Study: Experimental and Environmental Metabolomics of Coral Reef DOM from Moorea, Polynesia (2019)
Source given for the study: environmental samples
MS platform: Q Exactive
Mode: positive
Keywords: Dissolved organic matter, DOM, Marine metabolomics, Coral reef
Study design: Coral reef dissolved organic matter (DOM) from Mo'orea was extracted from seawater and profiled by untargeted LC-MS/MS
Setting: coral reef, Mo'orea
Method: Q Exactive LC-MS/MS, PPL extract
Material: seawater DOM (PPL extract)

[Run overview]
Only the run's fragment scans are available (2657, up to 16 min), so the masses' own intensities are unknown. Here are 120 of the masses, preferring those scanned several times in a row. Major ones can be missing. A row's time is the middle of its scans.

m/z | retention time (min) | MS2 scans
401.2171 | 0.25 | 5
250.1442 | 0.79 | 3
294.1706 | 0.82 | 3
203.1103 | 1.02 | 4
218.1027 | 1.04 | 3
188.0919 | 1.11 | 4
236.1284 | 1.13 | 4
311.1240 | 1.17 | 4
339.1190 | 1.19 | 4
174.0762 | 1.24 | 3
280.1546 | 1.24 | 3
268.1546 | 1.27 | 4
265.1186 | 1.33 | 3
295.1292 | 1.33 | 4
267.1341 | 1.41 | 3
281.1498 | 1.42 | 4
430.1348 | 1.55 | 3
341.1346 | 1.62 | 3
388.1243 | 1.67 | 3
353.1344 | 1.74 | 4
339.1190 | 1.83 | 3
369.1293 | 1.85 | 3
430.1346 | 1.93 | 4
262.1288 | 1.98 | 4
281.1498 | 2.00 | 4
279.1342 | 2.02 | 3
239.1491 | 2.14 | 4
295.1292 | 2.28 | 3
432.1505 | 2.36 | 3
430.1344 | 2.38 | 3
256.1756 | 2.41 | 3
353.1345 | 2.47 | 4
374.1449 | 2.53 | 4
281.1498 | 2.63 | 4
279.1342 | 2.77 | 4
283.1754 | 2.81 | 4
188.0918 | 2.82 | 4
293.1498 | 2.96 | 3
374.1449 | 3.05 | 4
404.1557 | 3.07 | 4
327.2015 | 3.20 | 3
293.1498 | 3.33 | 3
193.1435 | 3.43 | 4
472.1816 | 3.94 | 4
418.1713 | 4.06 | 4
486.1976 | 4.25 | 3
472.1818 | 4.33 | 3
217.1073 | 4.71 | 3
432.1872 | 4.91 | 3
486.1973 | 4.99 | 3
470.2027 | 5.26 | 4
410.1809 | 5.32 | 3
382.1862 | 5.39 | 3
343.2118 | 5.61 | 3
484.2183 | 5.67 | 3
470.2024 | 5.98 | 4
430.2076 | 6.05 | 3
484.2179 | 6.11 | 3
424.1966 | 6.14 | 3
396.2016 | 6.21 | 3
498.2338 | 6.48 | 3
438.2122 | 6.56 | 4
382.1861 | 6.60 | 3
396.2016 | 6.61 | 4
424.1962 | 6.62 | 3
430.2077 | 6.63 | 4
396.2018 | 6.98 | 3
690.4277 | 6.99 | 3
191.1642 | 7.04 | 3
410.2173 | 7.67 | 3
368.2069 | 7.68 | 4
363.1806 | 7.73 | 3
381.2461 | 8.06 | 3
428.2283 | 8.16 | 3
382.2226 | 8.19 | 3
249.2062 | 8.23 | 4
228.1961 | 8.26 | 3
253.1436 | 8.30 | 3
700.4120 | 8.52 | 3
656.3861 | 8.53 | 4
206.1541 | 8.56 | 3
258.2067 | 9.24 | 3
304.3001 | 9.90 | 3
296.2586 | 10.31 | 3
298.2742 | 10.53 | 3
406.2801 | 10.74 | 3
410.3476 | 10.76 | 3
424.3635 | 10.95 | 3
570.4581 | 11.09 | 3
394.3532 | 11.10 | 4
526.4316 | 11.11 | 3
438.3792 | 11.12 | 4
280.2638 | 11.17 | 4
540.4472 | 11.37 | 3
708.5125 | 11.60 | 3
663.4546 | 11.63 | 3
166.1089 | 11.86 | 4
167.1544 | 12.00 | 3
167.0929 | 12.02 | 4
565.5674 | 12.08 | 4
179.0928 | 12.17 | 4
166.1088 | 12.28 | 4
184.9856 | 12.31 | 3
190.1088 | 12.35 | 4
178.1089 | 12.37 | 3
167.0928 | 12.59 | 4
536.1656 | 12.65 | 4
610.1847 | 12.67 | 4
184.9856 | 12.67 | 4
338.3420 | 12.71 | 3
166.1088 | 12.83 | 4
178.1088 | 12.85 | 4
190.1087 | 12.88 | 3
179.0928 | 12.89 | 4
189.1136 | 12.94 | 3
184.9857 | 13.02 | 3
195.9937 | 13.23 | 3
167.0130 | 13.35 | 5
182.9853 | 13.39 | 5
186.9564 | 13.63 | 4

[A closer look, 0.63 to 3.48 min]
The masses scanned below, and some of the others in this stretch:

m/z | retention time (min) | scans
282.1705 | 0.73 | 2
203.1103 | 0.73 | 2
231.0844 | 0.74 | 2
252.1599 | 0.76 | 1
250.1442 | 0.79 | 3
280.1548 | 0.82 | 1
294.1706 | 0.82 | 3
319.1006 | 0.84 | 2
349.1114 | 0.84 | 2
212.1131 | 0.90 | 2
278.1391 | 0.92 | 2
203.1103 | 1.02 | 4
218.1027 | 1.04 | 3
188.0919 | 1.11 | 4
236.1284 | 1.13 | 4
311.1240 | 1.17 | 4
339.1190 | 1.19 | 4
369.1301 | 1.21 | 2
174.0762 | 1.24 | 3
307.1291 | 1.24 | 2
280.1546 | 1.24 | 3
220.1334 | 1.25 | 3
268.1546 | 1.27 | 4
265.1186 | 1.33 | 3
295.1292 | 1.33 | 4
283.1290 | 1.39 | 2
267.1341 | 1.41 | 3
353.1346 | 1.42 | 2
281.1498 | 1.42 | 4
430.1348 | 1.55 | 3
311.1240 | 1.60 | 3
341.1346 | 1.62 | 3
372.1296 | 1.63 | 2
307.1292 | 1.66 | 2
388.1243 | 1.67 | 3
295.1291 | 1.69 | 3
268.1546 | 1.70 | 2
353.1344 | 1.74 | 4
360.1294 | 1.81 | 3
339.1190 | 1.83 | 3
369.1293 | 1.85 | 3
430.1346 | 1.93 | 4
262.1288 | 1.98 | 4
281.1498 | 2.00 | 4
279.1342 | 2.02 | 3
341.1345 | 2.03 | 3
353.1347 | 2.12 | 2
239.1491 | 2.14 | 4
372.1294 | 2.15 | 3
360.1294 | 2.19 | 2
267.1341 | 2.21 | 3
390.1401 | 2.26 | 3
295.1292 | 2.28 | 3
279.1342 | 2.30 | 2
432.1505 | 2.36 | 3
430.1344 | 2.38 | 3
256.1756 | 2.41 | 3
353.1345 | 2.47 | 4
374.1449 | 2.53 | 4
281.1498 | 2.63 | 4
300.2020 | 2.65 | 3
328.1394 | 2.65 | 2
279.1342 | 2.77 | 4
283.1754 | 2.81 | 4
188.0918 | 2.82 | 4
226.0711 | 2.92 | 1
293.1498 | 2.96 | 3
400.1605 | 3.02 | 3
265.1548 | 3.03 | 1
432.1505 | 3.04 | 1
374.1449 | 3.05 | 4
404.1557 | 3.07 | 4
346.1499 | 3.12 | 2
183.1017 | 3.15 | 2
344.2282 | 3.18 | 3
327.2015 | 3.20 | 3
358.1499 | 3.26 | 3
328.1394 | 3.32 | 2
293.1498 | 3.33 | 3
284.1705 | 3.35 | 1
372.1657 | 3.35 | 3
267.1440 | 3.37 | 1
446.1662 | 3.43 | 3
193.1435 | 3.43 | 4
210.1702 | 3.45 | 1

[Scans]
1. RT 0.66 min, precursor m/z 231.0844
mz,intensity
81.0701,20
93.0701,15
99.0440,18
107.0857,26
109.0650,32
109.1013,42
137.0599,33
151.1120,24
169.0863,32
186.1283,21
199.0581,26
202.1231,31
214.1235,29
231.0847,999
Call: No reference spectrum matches. Formula: undetermined. Neutral losses: CH4O to 199.0581. Low-mass fragments fit 107.0857 C8H11+, 99.0440 C5H7O2+, 93.0701 C7H9+, 81.0701 C6H9+.

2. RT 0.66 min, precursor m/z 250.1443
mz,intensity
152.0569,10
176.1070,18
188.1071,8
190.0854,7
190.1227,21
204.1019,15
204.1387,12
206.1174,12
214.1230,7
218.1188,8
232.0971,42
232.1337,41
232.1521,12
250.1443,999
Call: Composition C14H20NO3+; not identified further.
Fragment ions: m/z 176.1070 C11H14NO+ (C3H6O2 lost); m/z 188.1071 C12H14NO+ (C2H6O2 lost); m/z 190.1227 C12H16NO+ (C2H4O2 lost); m/z 204.1019 C12H14NO2+ (C2H6O lost); m/z 204.1387 C13H18NO+ (CH2O2 lost); m/z 206.1174 C12H16NO2+ (C2H4O lost); m/z 214.1230 C14H16NO+ (2 H2O lost); m/z 218.1188 C13H16NO2+ (CH4O lost); m/z 232.1337 C14H18NO2+ (H2O lost); m/z 250.1443 precursor

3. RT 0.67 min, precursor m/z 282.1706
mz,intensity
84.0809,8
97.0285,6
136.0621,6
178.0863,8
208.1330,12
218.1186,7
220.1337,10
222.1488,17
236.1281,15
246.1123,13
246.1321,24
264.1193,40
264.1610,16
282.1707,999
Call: Tentative composition C15H24NO4+.

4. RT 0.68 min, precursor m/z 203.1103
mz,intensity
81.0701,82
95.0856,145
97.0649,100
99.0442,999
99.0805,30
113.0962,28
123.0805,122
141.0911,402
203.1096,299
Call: Tentative composition C10H19O2S+.
Fragment ions: m/z 81.0701 C6H9+ (C4H10O2S lost); m/z 95.0856 C7H11+ (C3H8O2S lost); m/z 97.0649 C6H9O+ (C4H10OS lost); m/z 99.0442 C5H7O2+ (C5H12S lost); m/z 123.0805 C8H11O+; m/z 141.0911 C8H13O2+ (C2H6S lost); m/z 203.1096 precursor

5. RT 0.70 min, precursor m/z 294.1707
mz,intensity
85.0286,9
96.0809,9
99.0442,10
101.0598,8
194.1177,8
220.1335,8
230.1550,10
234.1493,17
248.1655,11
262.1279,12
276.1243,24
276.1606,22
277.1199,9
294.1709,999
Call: Composition C16H24NO4+; not identified further.
Fragment ions: m/z 85.0286 C4H5O2+; m/z 96.0809 C6H10N+ (C10H14O4 lost); m/z 99.0442 C5H7O2+ (C11H17NO2 lost); m/z 101.0598 C5H9O2+ (C11H15NO2 lost); m/z 194.1177 C11H16NO2+ (C5H8O2 lost); m/z 220.1335 C13H18NO2+ (C3H6O2 lost); m/z 230.1550 C15H20NO+ (CH2O2 + H2O lost); m/z 234.1493 C14H20NO2+ (C2H4O2 lost); m/z 248.1655 C15H22NO2+ (CH2O2 lost); m/z 276.1606 C16H22NO3+ (H2O lost); m/z 294.1709 precursor

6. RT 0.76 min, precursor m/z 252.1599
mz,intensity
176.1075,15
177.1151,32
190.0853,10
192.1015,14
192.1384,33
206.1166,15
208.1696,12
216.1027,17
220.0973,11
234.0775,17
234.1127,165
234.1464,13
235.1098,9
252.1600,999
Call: Tentative composition C14H22NO3+.

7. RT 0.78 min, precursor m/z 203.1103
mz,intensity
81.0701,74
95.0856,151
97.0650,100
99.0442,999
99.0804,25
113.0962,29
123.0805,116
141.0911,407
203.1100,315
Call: Tentative composition C10H19O2S+.
Fragment ions: m/z 81.0701 C6H9+ (C4H10O2S lost); m/z 95.0856 C7H11+ (C3H8O2S lost); m/z 97.0650 C6H9O+ (C4H10OS lost); m/z 99.0442 C5H7O2+ (C5H12S lost); m/z 123.0805 C8H11O+; m/z 141.0911 C8H13O2+ (C2H6S lost); m/z 203.1100 precursor

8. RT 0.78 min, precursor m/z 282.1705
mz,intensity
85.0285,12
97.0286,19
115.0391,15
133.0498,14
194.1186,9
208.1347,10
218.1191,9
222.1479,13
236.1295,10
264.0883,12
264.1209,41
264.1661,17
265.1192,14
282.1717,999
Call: Composition C15H24NO4+; not identified further.

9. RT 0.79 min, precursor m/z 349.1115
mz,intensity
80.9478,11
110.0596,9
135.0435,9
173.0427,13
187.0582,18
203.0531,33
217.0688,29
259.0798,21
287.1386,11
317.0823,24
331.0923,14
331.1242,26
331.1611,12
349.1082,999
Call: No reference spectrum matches. Formula: undetermined. Neutral losses: C5H8O4 to 217.0688, C6H10O4 to 203.0531, C6H10O5 to 187.0582.

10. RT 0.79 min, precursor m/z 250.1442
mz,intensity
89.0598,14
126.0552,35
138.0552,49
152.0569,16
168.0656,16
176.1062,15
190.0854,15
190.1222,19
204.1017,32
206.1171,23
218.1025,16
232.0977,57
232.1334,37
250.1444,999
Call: Composition C14H20NO3+; not identified further.
Fragment ions: m/z 126.0552 C6H8NO2+ (C8H12O lost); m/z 138.0552 C7H8NO2+ (C7H12O lost); m/z 168.0656 C8H10NO3+ (C6H10 lost); m/z 190.1222 C12H16NO+ (C2H4O2 lost); m/z 204.1017 C12H14NO2+ (C2H6O lost); m/z 206.1171 C12H16NO2+ (C2H4O lost); m/z 232.1334 C14H18NO2+ (H2O lost); m/z 250.1444 precursor

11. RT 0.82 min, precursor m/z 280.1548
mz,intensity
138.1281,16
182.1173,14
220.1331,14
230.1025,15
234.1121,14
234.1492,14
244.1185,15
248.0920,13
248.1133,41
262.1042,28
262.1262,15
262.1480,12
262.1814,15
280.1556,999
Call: Tentative composition C15H22NO4+.
Fragment ions: m/z 138.1281 C9H16N+ (C6H6O4 lost); m/z 182.1173 C10H16NO2+ (C5H6O2 lost); m/z 220.1331 C13H18NO2+ (C2H4O2 lost); m/z 234.1121 C13H16NO3+ (C2H6O lost); m/z 234.1492 C14H20NO2+ (CH2O2 lost); m/z 280.1556 precursor

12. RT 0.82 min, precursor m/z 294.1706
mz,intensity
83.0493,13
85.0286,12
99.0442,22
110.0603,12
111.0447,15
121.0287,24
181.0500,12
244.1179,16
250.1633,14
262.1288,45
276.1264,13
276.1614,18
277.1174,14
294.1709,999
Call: Tentative composition C16H24NO4+.
Fragment ions: m/z 83.0493 C5H7O+; m/z 85.0286 C4H5O2+; m/z 99.0442 C5H7O2+ (C11H17NO2 lost); m/z 110.0603 C6H8NO+ (C10H16O3 lost); m/z 111.0447 C6H7O2+ (C10H17NO2 lost); m/z 121.0287 C7H5O2+ (C9H19NO2 lost); m/z 181.0500 C9H9O4+ (C7H15N lost); m/z 294.1709 precursor

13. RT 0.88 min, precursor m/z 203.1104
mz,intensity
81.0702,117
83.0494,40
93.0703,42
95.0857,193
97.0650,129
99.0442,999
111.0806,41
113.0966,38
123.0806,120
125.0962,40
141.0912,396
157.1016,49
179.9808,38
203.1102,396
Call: Tentative composition C10H19O2S+.
Fragment ions: m/z 81.0702 C6H9+ (C4H10O2S lost); m/z 93.0703 C7H9+; m/z 95.0857 C7H11+ (C3H8O2S lost); m/z 97.0650 C6H9O+ (C4H10OS lost); m/z 99.0442 C5H7O2+ (C5H12S lost); m/z 111.0806 C7H11O+ (C3H8OS lost); m/z 123.0806 C8H11O+; m/z 141.0912 C8H13O2+ (C2H6S lost); m/z 203.1102 precursor

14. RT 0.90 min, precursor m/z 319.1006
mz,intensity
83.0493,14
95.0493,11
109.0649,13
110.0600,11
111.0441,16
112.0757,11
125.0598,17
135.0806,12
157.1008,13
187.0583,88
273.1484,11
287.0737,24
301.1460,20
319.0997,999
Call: Tentative composition C11H20NaO9+. This scan alone may not settle the call.
Fragment ions: m/z 83.0493 C5H7O+; m/z 95.0493 C6H7O+; m/z 109.0649 C7H9O+; m/z 111.0441 C6H7O2+; m/z 125.0598 C7H9O2+; m/z 135.0806 C9H11O+; m/z 187.0583 C6H12NaO5+ (C5H8O4 lost); m/z 287.0737 C10H16NaO8+ (CH4O lost); m/z 319.0997 precursor

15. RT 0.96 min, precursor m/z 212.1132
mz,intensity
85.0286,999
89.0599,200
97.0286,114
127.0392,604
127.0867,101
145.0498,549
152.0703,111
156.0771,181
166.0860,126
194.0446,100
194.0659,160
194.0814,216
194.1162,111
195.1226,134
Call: [M+NH4]+ of C7H14O6; a weak lead is Methyl beta-galactoside, COC1OC(CO)C(O)C(O)C1O or something close to it. Class: Organooxygen compounds.
Fragment ions: m/z 85.0286 C4H5O2+; m/z 89.0599 C4H9O2+ (C3H9NO4 lost); m/z 97.0286 C5H5O2+; m/z 127.0392 C6H7O3+; m/z 145.0498 C6H9O4+

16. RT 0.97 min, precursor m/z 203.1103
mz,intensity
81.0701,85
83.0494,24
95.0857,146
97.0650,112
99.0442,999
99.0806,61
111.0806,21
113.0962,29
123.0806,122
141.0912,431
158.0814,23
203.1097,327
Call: Tentative composition C10H19O2S+.
Fragment ions: m/z 81.0701 C6H9+ (C4H10O2S lost); m/z 95.0857 C7H11+ (C3H8O2S lost); m/z 97.0650 C6H9O+ (C4H10OS lost); m/z 99.0442 C5H7O2+ (C5H12S lost); m/z 99.0806 C6H11O+ (C4H8OS lost); m/z 123.0806 C8H11O+; m/z 141.0912 C8H13O2+ (C2H6S lost); m/z 203.1097 precursor

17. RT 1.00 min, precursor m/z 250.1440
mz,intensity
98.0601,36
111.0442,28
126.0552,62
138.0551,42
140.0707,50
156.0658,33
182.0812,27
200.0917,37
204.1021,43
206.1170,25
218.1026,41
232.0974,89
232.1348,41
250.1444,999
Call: Composition C14H20NO3+; not identified further.
Fragment ions: m/z 98.0601 C5H8NO+ (C9H12O2 lost); m/z 111.0442 C6H7O2+ (C8H13NO lost); m/z 126.0552 C6H8NO2+ (C8H12O lost); m/z 138.0551 C7H8NO2+ (C7H12O lost); m/z 140.0707 C7H10NO2+ (C7H10O lost); m/z 156.0658 C7H10NO3+ (C7H10 lost); m/z 182.0812 C9H12NO3+ (C5H8 lost); m/z 204.1021 C12H14NO2+ (C2H6O lost); m/z 206.1170 C12H16NO2+ (C2H4O lost); m/z 250.1444 precursor

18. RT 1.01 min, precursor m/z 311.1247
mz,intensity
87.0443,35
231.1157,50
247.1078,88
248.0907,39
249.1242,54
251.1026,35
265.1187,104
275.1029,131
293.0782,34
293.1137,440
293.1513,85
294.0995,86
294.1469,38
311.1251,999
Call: Likely formula C14H18N2O6 ([M+H]+, ion C14H19N2O6+).
Fragment ions: m/z 87.0443 C4H7O2+; m/z 247.1078 C13H15N2O3+ (CH2O2 + H2O lost); m/z 249.1242 C13H17N2O3+ (CH2O3 lost); m/z 251.1026 C12H15N2O4+ (C2H4O2 lost); m/z 265.1187 C13H17N2O4+ (CH2O2 lost); m/z 275.1029 C14H15N2O4+ (2 H2O lost); m/z 293.1137 C14H17N2O5+ (H2O lost); m/z 311.1251 precursor

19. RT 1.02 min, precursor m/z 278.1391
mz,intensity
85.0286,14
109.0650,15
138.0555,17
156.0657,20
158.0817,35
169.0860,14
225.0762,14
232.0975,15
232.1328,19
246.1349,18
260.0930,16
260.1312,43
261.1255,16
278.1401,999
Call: Composition C15H20NO4+; not identified further.
Fragment ions: m/z 85.0286 C4H5O2+ (C11H15NO2 lost); m/z 109.0650 C7H9O+ (C8H11NO3 lost); m/z 138.0555 C7H8NO2+ (C8H12O2 lost); m/z 156.0657 C7H10NO3+ (C8H10O lost); m/z 158.0817 C7H12NO3+ (C8H8O lost); m/z 169.0860 C9H13O3+ (C6H7NO lost); m/z 232.0975 C13H14NO3+ (C2H6O lost); m/z 232.1328 C14H18NO2+ (CH2O2 lost); m/z 278.1401 precursor

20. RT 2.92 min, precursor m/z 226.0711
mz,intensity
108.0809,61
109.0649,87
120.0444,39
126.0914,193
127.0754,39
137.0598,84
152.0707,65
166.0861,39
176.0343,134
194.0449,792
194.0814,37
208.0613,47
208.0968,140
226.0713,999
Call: Likely formula C10H11NO5 ([M+H]+, ion C10H12NO5+).
Fragment ions: m/z 108.0809 C7H10N+ (C3H2O5 lost); m/z 109.0649 C7H9O+ (C3H3NO4 lost); m/z 120.0444 C7H6NO+ (C3H6O4 lost); m/z 126.0914 C7H12NO+ (C3O4 lost); m/z 127.0754 C7H11O2+ (C3HNO3 lost); m/z 137.0598 C8H9O2+ (C2H3NO3 lost); m/z 152.0707 C8H10NO2+ (C2H2O3 lost); m/z 176.0343 C9H6NO3+; m/z 194.0449 C9H8NO4+ (CH4O lost); m/z 208.0613 C10H10NO4+ (H2O lost); m/z 226.0713 precursor

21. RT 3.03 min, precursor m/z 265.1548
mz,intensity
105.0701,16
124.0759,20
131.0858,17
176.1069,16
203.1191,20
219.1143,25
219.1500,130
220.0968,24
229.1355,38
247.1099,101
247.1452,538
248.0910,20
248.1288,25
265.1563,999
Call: Composition C14H21N2O3+; not identified further.
Fragment ions: m/z 219.1500 C13H19N2O+ (CH2O2 lost); m/z 220.0968 C12H14NO3+ (C2H7N lost); m/z 247.1452 C14H19N2O2+ (H2O lost); m/z 248.1288 C14H18NO3+ (NH3 lost); m/z 265.1563 precursor

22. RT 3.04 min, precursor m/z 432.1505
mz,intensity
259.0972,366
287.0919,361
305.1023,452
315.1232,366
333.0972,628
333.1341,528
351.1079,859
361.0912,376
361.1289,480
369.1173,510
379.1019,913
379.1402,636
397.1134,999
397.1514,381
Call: Likely formula C18H22O11 ([M+NH4]+, ion C18H26NO11+).
Fragment ions: m/z 259.0972 C15H15O4+; m/z 287.0919 C16H15O5+; m/z 305.1023 C16H17O6+; m/z 333.0972 C17H17O7+; m/z 351.1079 C17H19O8+; m/z 361.0912 C18H17O8+; m/z 379.1019 C18H19O9+ (2 H2O + NH3 lost); m/z 397.1134 C18H21O10+ (H2O + NH3 lost)

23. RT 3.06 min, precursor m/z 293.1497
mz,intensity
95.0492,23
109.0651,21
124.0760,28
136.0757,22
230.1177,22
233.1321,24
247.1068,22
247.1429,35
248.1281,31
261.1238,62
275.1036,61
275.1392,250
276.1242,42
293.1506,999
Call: Composition C15H21N2O4+; not identified further. Possibly formed in the source.
Fragment ions: m/z 95.0492 C6H7O+ (C9H14N2O3 lost); m/z 109.0651 C7H9O+ (C8H12N2O3 lost); m/z 124.0760 C7H10NO+ (C8H11NO3 lost); m/z 136.0757 C8H10NO+ (C7H11NO3 lost); m/z 230.1177 C14H16NO2+ (CH5NO2 lost); m/z 248.1281 C14H18NO3+ (CH3NO lost); m/z 261.1238 C14H17N2O3+ (CH4O lost); m/z 275.1392 C15H19N2O3+ (H2O lost); m/z 276.1242 C15H18NO4+ (NH3 lost); m/z 293.1506 precursor

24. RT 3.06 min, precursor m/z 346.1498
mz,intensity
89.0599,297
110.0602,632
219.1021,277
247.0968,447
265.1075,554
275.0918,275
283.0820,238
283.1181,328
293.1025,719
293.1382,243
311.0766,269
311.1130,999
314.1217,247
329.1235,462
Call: Composition C15H24NO8+; not identified further.
Fragment ions: m/z 89.0599 C4H9O2+; m/z 219.1021 C13H15O3+; m/z 247.0968 C14H15O4+; m/z 265.1075 C14H17O5+; m/z 275.0918 C15H15O5+; m/z 283.0820 C13H15O7+; m/z 283.1181 C14H19O6+ (CH5NO2 lost); m/z 293.1025 C15H17O6+ (2 H2O + NH3 lost); m/z 311.1130 C15H19O7+ (H2O + NH3 lost); m/z 329.1235 C15H21O8+ (NH3 lost)

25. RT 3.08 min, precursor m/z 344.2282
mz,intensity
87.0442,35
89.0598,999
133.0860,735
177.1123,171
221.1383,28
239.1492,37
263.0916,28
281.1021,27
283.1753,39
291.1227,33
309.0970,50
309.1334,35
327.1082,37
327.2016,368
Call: heptaethylene glycol, OCCOCCOCCOCCOCCOCCOCCO or a close isomer (C14H30O8, [M+NH4]+).
Fragment ions: m/z 89.0598 C4H9O2+; m/z 133.0860 C6H13O3+; m/z 177.1123 C8H17O4+; m/z 327.2016 C14H31O8+ (NH3 lost)
Possible structures for C14H30O8 [M+NH4]+ (probability): 0.15 heptaethylene glycol, OCCOCCOCCOCCOCCOCCOCCO; 0.85 not listed

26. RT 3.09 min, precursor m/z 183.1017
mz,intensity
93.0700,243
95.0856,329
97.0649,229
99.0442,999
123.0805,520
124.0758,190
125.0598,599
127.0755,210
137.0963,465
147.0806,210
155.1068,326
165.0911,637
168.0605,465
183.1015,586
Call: Composition C10H15O3+; not identified further.
Fragment ions: m/z 93.0700 C7H9+ (C3H6O3 lost); m/z 95.0856 C7H11+ (C3H4O3 lost); m/z 97.0649 C6H9O+ (C4H6O2 lost); m/z 99.0442 C5H7O2+ (C5H8O lost); m/z 123.0805 C8H11O+ (C2H4O2 lost); m/z 125.0598 C7H9O2+ (C3H6O lost); m/z 127.0755 C7H11O2+ (C3H4O lost); m/z 137.0963 C9H13O+ (CH2O2 lost); m/z 147.0806 C10H11O+ (2 H2O lost); m/z 155.1068 C9H15O2+ (CO lost); m/z 165.0911 C10H13O2+ (H2O lost); m/z 183.1015 precursor

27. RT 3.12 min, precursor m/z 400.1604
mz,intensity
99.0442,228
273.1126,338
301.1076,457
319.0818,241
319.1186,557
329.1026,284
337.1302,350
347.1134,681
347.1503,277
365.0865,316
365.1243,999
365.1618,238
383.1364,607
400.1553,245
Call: Likely formula C18H22O9 ([M+NH4]+, ion C18H26NO9+).
Fragment ions: m/z 99.0442 C5H7O2+; m/z 273.1126 C16H17O4+; m/z 301.1076 C17H17O5+; m/z 319.0818 C16H15O7+; m/z 319.1186 C17H19O6+; m/z 329.1026 C18H17O6+; m/z 347.1134 C18H19O7+ (2 H2O + NH3 lost); m/z 365.1243 C18H21O8+ (H2O + NH3 lost)

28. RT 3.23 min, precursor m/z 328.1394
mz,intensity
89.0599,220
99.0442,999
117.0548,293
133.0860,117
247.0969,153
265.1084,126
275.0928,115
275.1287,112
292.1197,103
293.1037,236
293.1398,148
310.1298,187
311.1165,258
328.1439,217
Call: Likely formula C15H18O7 ([M+NH4]+, ion C15H22NO7+).
Fragment ions: m/z 89.0599 C4H9O2+; m/z 99.0442 C5H7O2+; m/z 117.0548 C5H9O3+; m/z 133.0860 C6H13O3+ (C9H9NO4 lost); m/z 247.0969 C14H15O4+; m/z 310.1298 C15H20NO6+ (H2O lost)

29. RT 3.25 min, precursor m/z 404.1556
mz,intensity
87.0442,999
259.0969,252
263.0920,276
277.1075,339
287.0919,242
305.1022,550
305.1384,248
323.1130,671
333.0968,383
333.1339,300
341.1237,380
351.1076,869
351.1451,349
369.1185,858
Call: Likely formula C17H22O10 ([M+NH4]+, ion C17H26NO10+).
Fragment ions: m/z 87.0442 C4H7O2+; m/z 259.0969 C15H15O4+; m/z 263.0920 C14H15O5+; m/z 277.1075 C15H17O5+; m/z 287.0919 C16H15O5+; m/z 305.1022 C16H17O6+; m/z 323.1130 C16H19O7+; m/z 333.0968 C17H17O7+; m/z 341.1237 C16H21O8+ (CH5NO2 lost); m/z 351.1076 C17H19O8+ (2 H2O + NH3 lost); m/z 369.1185 C17H21O9+ (H2O + NH3 lost)

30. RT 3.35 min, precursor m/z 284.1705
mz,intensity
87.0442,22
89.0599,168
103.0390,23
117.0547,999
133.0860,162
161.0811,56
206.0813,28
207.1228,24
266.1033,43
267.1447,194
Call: [M+NH4]+ of C11H22O7; best candidate, uncertain: COC(=O)COCCOCCOCCOCCO. Class: Carboxylic acids and derivatives.
Fragment ions: m/z 89.0599 C4H9O2+ (C7H17NO5 lost); m/z 117.0547 C5H9O3+; m/z 133.0860 C6H13O3+ (C5H13NO4 lost); m/z 267.1447 C11H23O7+ (NH3 lost)
Possible structures for C11H22O7 [M+NH4]+ (probability): 0.69 COC(=O)COCCOCCOCCOCCO; 0.31 not listed

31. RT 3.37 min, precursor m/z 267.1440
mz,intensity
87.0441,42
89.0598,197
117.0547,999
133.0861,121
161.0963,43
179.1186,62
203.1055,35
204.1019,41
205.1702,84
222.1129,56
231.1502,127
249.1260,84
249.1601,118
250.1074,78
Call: Comes out with scan 30, and together they fit one molecule, C11H22O7, as [M+NH4]+ there and [M+H]+ here. That would make the ion C11H23O7+.
Fragment ions: m/z 87.0441 C4H7O2+ (C7H16O5 lost); m/z 89.0598 C4H9O2+ (C7H14O5 lost); m/z 117.0547 C5H9O3+ (C6H14O4 lost); m/z 133.0861 C6H13O3+ (C5H10O4 lost)

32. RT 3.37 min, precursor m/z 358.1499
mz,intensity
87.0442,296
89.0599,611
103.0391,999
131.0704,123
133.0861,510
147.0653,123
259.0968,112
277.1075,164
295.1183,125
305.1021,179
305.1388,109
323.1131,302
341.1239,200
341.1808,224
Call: Composition C16H24NO8+; not identified further.
Fragment ions: m/z 87.0442 C4H7O2+; m/z 89.0599 C4H9O2+; m/z 103.0391 C4H7O3+; m/z 131.0704 C6H11O3+; m/z 133.0861 C6H13O3+; m/z 147.0653 C6H11O4+; m/z 259.0968 C15H15O4+; m/z 277.1075 C15H17O5+; m/z 295.1183 C15H19O6+ (CH5NO2 lost); m/z 305.1021 C16H17O6+ (2 H2O + NH3 lost); m/z 323.1131 C16H19O7+ (H2O + NH3 lost); m/z 341.1239 C16H21O8+ (NH3 lost)

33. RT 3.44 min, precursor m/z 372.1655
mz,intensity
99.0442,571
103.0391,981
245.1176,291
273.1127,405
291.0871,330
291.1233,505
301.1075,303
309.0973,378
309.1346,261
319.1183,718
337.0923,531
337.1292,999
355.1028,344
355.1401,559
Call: Likely formula C17H22O8 ([M+NH4]+, ion C17H26NO8+).
Fragment ions: m/z 99.0442 C5H7O2+; m/z 103.0391 C4H7O3+; m/z 245.1176 C15H17O3+; m/z 273.1127 C16H17O4+; m/z 291.0871 C15H15O6+; m/z 291.1233 C16H19O5+; m/z 301.1075 C17H17O5+; m/z 309.0973 C15H17O7+; m/z 309.1346 C16H21O6+ (CH5NO2 lost); m/z 319.1183 C17H19O6+ (2 H2O + NH3 lost); m/z 337.1292 C17H21O7+ (H2O + NH3 lost); m/z 355.1401 C17H23O8+ (NH3 lost)

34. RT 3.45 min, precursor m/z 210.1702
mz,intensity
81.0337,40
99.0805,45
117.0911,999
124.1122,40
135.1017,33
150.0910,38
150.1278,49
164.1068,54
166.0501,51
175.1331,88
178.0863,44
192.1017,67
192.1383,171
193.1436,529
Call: Likely formula C9H20O4 ([M+NH4]+, ion C9H24NO4+). Class: Organooxygen compounds.
Fragment ions: m/z 81.0337 C5H5O+; m/z 99.0805 C6H11O+; m/z 117.0911 C6H13O2+; m/z 175.1331 C9H19O3+ (H2O + NH3 lost); m/z 193.1436 C9H21O4+ (NH3 lost)

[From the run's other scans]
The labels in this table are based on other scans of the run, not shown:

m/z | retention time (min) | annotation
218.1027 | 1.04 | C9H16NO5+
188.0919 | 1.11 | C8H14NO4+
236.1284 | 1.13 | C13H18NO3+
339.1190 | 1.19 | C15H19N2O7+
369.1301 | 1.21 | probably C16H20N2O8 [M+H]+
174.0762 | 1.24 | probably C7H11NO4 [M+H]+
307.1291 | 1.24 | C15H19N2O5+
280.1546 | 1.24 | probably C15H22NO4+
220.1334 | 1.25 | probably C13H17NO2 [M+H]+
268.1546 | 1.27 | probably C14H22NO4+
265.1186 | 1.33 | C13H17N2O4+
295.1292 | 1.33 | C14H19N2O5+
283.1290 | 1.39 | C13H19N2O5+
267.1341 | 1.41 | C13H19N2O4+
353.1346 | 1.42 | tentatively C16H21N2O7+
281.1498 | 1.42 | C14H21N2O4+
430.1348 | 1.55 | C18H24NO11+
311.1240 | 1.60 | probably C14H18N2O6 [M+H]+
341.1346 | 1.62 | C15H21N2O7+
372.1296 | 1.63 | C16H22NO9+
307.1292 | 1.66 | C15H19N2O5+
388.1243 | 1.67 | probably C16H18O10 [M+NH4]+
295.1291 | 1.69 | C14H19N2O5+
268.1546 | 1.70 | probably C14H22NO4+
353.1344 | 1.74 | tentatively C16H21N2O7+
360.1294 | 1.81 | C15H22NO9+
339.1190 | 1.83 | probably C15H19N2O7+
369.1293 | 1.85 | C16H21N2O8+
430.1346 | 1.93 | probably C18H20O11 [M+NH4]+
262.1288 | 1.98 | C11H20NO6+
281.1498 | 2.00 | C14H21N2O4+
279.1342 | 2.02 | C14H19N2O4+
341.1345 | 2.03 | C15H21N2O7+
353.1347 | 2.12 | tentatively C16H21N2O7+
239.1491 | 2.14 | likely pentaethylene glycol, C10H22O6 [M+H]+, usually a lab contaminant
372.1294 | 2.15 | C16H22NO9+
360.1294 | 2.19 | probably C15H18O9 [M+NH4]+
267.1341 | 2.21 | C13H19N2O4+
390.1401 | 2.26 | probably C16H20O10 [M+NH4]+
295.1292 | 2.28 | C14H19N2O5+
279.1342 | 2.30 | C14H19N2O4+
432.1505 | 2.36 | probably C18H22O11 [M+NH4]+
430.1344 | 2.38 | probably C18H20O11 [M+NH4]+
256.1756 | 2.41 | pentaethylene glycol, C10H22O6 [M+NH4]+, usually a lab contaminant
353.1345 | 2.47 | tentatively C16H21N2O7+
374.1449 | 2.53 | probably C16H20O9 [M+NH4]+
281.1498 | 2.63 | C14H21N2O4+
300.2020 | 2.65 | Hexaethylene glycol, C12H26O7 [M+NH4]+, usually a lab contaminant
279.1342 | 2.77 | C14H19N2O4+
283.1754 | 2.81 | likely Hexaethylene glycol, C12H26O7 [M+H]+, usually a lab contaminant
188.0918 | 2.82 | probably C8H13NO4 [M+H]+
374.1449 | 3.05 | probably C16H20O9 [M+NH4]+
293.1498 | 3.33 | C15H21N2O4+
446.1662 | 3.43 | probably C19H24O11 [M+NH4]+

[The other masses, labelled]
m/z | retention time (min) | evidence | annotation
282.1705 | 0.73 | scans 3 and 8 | tentatively C15H24NO4+
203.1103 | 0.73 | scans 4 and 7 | tentatively C10H19O2S+
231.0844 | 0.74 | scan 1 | unknown
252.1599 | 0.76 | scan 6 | tentatively C14H22NO3+
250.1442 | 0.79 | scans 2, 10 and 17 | C14H20NO3+
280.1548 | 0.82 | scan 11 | tentatively C15H22NO4+
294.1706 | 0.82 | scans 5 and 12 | C16H24NO4+
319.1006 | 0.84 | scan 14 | tentatively C11H20NaO9+
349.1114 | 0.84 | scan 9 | unknown
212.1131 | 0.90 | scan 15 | tentatively Methyl beta-galactoside or an isomer, C7H14O6 [M+NH4]+
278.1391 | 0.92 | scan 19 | C15H20NO4+
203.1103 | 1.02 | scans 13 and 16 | tentatively C10H19O2S+
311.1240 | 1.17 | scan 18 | probably C14H18N2O6 [M+H]+
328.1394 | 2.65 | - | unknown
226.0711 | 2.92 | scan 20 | probably C10H11NO5 [M+H]+
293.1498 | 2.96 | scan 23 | C15H21N2O4+
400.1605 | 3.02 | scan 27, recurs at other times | probably C18H22O9 [M+NH4]+ (perhaps background, or a peak's tail)
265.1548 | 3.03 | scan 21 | C14H21N2O3+
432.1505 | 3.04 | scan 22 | probably C18H22O11 [M+NH4]+
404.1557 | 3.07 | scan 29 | probably C17H22O10 [M+NH4]+
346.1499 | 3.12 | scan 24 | C15H24NO8+
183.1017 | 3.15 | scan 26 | C10H15O3+
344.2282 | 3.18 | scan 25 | heptaethylene glycol or an isomer, C14H30O8 [M+NH4]+, usually a lab contaminant
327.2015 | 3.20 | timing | probably [M+H]+ of the molecule that gives 344.2282 (heptaethylene glycol or an isomer), usually a lab contaminant
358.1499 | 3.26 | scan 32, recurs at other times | C16H24NO8+ (perhaps background, or a peak's tail)
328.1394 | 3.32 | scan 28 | probably C15H18O7 [M+NH4]+
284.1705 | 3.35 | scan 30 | tentatively COC(=O)COCCOCCOCCOCCO, C11H22O7 [M+NH4]+, usually a lab contaminant
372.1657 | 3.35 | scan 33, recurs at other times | probably C17H22O8 [M+NH4]+ (perhaps background, or a peak's tail)
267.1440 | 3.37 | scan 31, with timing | probably [M+H]+ of the molecule that gives 284.1705 (tentatively COC(=O)COCCOCCOCCOCCO), usually a lab contaminant
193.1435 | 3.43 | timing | probably [M+H]+ of the molecule that gives 210.1702 (C9H20O4)
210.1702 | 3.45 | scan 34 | probably C9H20O4 [M+NH4]+

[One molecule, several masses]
- At 3.18 min, 2 masses probably come from one molecule, heptaethylene glycol or an isomer (C14H30O8), usually a lab contaminant: 344.2282 [M+NH4]+ and 327.2015 [M+H]+.
- At 3.35 min, 2 masses probably come from one molecule, tentatively COC(=O)COCCOCCOCCOCCO (C11H22O7), usually a lab contaminant: 284.1705 [M+NH4]+ and 267.1440 [M+H]+.
- At 3.45 min, 2 masses probably come from one molecule, C9H20O4: 210.1702 [M+NH4]+ and 193.1435 [M+H]+.